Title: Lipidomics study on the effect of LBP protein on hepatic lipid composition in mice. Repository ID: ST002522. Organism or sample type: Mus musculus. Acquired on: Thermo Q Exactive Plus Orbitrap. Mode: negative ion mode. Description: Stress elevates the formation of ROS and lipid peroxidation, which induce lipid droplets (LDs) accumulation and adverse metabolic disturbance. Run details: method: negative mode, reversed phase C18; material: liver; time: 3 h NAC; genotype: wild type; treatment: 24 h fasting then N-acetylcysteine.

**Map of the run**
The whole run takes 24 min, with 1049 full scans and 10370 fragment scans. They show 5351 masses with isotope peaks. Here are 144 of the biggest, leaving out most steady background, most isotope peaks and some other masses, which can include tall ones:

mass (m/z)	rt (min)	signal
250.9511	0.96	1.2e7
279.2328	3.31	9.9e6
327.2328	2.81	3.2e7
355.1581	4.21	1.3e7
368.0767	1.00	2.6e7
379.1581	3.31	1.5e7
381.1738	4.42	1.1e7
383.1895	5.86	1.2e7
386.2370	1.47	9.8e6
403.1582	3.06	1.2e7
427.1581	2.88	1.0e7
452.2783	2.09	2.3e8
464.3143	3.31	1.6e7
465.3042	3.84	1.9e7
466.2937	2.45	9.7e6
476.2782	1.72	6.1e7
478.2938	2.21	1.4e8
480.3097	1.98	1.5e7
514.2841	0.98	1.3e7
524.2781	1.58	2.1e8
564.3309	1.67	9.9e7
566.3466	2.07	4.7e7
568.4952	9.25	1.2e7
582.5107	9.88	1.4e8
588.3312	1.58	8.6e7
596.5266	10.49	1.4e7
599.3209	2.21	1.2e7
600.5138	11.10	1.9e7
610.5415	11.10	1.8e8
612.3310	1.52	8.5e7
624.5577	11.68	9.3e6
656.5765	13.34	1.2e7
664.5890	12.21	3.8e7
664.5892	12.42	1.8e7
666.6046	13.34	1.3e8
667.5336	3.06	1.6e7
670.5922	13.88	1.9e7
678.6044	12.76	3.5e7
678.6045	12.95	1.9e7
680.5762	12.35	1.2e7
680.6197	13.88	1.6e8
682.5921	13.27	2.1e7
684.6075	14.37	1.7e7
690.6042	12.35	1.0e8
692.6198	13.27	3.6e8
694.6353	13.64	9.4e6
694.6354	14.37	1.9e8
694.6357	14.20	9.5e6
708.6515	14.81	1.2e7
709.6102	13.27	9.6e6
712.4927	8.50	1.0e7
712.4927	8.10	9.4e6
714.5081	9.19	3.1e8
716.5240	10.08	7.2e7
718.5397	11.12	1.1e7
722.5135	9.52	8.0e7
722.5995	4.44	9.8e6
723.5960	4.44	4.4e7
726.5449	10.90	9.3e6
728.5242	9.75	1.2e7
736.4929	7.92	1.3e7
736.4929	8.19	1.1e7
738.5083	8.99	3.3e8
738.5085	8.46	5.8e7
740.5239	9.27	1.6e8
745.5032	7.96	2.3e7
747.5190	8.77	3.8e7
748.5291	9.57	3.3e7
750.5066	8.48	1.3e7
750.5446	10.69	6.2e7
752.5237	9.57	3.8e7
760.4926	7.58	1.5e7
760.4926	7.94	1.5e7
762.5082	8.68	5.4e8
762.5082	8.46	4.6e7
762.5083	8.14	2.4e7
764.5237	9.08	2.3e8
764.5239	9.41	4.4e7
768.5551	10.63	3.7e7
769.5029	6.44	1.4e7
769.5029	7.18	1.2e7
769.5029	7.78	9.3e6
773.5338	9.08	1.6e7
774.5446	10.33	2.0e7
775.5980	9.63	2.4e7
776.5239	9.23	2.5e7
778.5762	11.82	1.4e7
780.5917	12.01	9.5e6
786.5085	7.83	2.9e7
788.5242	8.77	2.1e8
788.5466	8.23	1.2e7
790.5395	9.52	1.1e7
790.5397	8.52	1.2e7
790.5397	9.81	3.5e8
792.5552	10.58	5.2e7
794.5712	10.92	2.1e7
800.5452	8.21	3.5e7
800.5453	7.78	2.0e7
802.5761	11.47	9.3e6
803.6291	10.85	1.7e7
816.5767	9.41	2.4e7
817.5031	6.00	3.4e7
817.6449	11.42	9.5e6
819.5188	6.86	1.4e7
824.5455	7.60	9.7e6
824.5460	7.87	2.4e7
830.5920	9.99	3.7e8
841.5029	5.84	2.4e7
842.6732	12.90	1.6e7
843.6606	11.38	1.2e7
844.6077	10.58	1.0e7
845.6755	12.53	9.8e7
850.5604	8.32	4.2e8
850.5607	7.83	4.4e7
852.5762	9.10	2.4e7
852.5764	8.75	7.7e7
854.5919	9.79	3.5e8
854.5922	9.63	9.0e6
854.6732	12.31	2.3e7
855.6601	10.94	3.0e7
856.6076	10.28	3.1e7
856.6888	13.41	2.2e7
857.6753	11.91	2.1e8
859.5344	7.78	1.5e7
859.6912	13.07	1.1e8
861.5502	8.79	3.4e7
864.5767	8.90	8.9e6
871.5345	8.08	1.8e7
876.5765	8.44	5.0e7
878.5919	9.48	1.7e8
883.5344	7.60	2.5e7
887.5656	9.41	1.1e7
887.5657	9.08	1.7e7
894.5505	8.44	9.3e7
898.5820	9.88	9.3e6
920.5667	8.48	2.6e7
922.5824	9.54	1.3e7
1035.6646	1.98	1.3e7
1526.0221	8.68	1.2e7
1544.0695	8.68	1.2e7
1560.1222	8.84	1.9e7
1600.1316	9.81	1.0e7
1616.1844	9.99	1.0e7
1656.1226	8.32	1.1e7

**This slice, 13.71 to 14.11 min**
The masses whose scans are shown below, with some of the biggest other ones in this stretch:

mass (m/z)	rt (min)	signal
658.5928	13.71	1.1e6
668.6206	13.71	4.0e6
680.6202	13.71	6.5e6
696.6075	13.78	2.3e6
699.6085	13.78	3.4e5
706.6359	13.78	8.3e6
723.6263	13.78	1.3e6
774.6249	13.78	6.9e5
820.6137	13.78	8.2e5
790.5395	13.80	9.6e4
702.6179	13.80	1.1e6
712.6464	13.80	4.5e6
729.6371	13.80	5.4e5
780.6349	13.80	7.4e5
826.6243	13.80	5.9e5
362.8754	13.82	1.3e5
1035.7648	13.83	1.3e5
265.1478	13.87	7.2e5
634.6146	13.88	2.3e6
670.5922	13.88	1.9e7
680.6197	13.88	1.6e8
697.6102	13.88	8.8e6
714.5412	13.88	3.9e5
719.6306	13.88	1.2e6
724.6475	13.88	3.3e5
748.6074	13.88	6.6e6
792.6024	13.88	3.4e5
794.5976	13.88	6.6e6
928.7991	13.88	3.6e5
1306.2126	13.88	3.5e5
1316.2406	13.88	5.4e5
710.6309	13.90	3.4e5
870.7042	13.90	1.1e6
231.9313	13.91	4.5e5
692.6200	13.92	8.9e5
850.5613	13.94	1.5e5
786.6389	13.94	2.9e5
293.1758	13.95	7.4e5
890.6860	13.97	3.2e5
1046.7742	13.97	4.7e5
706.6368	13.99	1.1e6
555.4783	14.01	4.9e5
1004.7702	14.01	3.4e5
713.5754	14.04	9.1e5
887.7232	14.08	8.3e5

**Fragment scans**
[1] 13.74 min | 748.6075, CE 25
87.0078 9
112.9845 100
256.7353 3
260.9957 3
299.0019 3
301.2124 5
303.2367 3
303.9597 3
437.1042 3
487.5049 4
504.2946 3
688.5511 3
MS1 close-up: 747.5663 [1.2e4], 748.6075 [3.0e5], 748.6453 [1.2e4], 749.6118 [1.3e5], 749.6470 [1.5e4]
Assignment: Composition C43H83NNaO7-; not identified further. This ion alone may not settle the call.

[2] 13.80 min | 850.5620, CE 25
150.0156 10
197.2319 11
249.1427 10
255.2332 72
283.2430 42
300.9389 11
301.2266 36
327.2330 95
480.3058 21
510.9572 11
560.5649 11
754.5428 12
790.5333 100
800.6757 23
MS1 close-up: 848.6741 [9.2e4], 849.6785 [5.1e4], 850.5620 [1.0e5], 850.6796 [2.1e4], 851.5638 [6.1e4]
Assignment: Composition C47H81NO10P-; not identified further. This scan alone may not settle the call. Estimated probability 0.97.
Peaks:
  m/z 327.2330 C22H31O2-
  m/z 283.2430 C21H31-
  m/z 255.2332 C16H31O2-

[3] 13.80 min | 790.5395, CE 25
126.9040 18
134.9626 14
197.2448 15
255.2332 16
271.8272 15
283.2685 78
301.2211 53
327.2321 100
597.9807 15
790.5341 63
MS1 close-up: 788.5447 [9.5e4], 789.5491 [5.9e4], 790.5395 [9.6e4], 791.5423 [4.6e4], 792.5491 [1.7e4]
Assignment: Composition C45H77NO8P-; not identified further. This scan alone may not settle the call. Some main peaks are unassigned, so the spectrum may be mixed.

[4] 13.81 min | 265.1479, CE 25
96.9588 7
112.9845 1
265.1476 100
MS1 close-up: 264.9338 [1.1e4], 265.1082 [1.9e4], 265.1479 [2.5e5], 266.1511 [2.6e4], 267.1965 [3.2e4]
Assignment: Composition C12H25O4S-; not identified further. This scan alone may not settle the call.

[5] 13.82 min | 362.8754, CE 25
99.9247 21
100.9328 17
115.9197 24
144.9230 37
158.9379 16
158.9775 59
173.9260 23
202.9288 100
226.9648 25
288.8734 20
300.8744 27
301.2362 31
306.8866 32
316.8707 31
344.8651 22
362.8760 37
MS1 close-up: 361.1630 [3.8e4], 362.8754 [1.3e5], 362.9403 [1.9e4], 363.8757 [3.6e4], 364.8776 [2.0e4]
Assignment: Reads as inorganic or metal-containing ion. Estimated probability 0.80.

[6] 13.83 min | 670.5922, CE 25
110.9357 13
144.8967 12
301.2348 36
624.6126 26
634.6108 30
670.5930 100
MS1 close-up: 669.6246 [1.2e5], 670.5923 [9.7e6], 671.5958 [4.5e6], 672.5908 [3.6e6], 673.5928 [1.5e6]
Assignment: Reads as inorganic or metal-containing ion. Estimated probability 0.65.

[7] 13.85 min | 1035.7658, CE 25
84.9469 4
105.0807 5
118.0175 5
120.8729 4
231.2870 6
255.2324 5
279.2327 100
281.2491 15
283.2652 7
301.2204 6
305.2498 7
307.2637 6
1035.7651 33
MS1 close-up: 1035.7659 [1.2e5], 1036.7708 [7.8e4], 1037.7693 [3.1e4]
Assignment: Likely formula C60H109O11P ([M-H]-, ion C60H108O11P-). Estimated probability 0.77.
Peaks:
  m/z 1035.7651 C60H108O11P- precursor
  m/z 307.2637 C20H35O2-
  m/z 281.2491 C18H33O2-
  m/z 279.2327 C18H31O2-
  m/z 255.2324 C16H31O2-

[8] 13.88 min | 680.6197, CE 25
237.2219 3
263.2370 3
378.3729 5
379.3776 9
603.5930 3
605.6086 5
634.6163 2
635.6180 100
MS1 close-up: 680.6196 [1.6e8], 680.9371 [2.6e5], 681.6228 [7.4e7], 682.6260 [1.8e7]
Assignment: Composition C42H82NO5-; not identified further. This ion alone may not settle the call.

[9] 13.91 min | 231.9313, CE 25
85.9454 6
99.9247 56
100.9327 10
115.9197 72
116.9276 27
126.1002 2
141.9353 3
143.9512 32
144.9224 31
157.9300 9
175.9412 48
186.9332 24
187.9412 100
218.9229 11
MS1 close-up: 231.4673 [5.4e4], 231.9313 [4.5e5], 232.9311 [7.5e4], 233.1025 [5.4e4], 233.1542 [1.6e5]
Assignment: Reads as inorganic or metal-containing ion. Estimated probability 0.80.

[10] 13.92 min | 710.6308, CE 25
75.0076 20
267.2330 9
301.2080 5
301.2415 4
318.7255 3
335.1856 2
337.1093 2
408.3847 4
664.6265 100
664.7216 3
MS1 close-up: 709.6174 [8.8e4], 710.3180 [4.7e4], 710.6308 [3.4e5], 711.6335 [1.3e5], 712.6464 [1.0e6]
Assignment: Composition C43H84NO6-; not identified further.

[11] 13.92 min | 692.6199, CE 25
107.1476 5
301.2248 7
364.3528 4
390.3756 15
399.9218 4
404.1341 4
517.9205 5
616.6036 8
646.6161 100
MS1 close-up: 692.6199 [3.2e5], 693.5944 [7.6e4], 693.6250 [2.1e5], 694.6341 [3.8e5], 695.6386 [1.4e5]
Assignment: Composition C43H82NO5-; not identified further.

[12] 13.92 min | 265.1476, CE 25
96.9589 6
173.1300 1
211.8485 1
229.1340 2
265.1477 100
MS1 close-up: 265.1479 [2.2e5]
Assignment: Ion formula probably C12H25O4S-. This scan alone may not settle the call.

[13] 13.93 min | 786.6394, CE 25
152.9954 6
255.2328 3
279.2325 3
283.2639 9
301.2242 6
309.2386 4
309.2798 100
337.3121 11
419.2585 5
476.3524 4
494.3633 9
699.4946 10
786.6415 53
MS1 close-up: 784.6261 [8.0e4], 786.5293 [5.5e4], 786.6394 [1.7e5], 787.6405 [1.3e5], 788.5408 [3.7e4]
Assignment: A weak lead: PE O-40:1, C45H90NO7P, [M-H]-. Estimated probability 0.53.
Peaks:
  m/z 786.6415 C45H89NO7P- precursor
  m/z 309.2798 C20H37O2-
  m/z 283.2639 C18H35O2-
  m/z 152.9954 C3H6O5P-

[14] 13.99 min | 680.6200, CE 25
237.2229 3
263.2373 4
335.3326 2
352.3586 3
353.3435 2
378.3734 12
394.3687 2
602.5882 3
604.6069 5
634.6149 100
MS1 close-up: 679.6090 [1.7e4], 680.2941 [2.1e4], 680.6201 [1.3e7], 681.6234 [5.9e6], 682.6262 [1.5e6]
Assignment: Composition C42H82NO5-; not identified further. Estimated probability 1.00.
Peaks:
  m/z 634.6149 C41H80NO3-
  m/z 378.3734 C25H48NO-

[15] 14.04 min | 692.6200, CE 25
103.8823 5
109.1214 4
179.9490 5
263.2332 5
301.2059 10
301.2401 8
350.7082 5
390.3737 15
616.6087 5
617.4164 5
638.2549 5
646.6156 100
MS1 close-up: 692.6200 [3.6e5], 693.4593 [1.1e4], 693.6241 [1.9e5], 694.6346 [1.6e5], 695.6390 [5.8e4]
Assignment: Composition C43H82NO5-; not identified further. Estimated probability 1.00.
Peaks:
  m/z 646.6156 C42H80NO3-
  m/z 390.3737 C26H48NO-

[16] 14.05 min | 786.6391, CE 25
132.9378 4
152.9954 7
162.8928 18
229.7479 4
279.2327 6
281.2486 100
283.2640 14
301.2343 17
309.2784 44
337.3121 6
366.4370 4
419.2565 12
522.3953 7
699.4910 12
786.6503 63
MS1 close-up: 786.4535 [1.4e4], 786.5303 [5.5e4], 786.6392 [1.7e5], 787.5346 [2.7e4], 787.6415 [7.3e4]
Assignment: Likely formula C45H90NO7P ([M-H]-, ion C45H89NO7P-). Estimated probability 0.98. Likely class: Glycerophospholipids.
Peaks:
  m/z 419.2565 C21H40O6P-
  m/z 283.2640 C18H35O2-
  m/z 281.2486 C18H33O2-
  m/z 279.2327 C18H31O2-
  m/z 152.9954 C3H6O5P-

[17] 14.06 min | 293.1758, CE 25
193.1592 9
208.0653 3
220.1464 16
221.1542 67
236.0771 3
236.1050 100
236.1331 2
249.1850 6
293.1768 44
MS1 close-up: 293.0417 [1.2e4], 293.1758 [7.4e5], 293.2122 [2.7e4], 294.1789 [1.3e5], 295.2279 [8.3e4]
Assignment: Composition C17H25O4-; not identified further. Estimated probability 1.00.
Peaks:
  m/z 293.1768 C17H25O4- precursor
  m/z 249.1850 C16H25O2-
  m/z 236.1050 C13H16O4-•
  m/z 221.1542 C14H21O2-
  m/z 220.1464 C14H20O2-•
  m/z 193.1592 C13H21O-

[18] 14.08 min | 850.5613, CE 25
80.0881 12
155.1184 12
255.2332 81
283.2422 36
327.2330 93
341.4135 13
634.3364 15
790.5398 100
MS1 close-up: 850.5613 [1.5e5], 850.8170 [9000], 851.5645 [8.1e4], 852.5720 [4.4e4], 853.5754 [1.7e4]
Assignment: Fragments are those of a phosphatidylcholine. Mass fits PC 16:0_22:6, C46H80NO8P, as [M+HCOO]-. Chain lengths come from the fragments; sn-positions and double-bond positions are open.
Peaks:
  m/z 790.5398 C45H77NO8P-
  m/z 327.2330 C22H31O2-
  m/z 283.2422 C21H31-
  m/z 255.2332 C16H31O2-

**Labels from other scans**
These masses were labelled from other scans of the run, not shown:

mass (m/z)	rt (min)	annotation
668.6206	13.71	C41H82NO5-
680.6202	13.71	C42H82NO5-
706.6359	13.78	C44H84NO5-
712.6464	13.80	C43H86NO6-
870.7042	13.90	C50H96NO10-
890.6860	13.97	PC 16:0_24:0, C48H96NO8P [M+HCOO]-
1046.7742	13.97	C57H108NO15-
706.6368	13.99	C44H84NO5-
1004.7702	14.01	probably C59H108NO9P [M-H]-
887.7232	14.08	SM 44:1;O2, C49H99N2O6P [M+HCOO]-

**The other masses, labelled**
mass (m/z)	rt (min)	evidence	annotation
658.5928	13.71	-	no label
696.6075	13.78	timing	probably [M+Cl]- of the molecule that gives 706.6359 (C43H83NO3)
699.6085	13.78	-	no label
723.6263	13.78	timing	probably [M+NO3]- of the molecule that gives 706.6359 (C43H83NO3)
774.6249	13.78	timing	probably [M+HCOO+HCOONa]- of the molecule that gives 706.6359 (C43H83NO3)
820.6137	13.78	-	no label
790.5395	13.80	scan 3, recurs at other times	probably C45H77NO8P- (the spectrum may be mixed) (perhaps background, or a peak's tail)
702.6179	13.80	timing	probably [M+Cl]- of the molecule that gives 712.6464 (C42H85NO4)
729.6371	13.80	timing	probably [M+NO3]- of the molecule that gives 712.6464 (C42H85NO4)
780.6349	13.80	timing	probably [M+HCOO+HCOONa]- of the molecule that gives 712.6464 (C42H85NO4)
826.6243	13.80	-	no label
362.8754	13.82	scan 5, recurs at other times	probably an inorganic or metal-containing ion (perhaps background, or a peak's tail)
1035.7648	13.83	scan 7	probably C60H109O11P [M-H]-
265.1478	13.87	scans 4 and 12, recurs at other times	probably C12H25O4S- (perhaps background, or a peak's tail)
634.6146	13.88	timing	probably [M-H]- of the molecule that gives 680.6197 (C41H81NO3)
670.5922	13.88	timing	probably [M+Cl]- of the molecule that gives 680.6197 (C41H81NO3)
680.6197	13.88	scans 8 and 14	probably C42H82NO5-, which with 634.6146, 670.5922, 697.6102 and 748.6074 fits [M+HCOO]- of C41H81NO3
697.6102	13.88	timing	probably [M+NO3]- of the molecule that gives 680.6197 (C41H81NO3)
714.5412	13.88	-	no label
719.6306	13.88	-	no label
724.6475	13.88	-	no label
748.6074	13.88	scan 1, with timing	probably [M+HCOO+HCOONa]- of the molecule that gives 680.6197 (C41H81NO3)
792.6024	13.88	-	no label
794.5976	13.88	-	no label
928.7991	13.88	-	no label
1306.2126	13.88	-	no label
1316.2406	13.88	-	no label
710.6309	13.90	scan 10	probably C43H84NO6-
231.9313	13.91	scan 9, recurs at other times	probably an inorganic or metal-containing ion (perhaps background, or a peak's tail)
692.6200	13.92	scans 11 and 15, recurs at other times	probably C43H82NO5- (perhaps background, or a peak's tail)
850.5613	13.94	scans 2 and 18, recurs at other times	PC 16:0_22:6, C46H80NO8P [M+HCOO]- (perhaps background, or a peak's tail)
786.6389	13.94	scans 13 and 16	tentatively PE O-40:1, C45H90NO7P [M-H]-
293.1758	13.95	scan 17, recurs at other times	C17H25O4- (perhaps background, or a peak's tail)
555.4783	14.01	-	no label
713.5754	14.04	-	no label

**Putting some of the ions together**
- At 13.78 min, 4 masses probably come from one molecule, C43H83NO3: 706.6359 [M+HCOO]-, 696.6075 [M+Cl]-, 723.6263 [M+NO3]- and 774.6249 [M+HCOO+HCOONa]-.
- At 13.80 min, 4 masses probably come from one molecule, C42H85NO4: 712.6464 [M+HCOO]-, 702.6179 [M+Cl]-, 729.6371 [M+NO3]- and 780.6349 [M+HCOO+HCOONa]-.
- At 13.88 min, 5 masses probably come from one molecule, C41H81NO3: 680.6197 [M+HCOO]-, 634.6146 [M-H]-, 670.5922 [M+Cl]-, 697.6102 [M+NO3]- and 748.6074 [M+HCOO+HCOONa]-.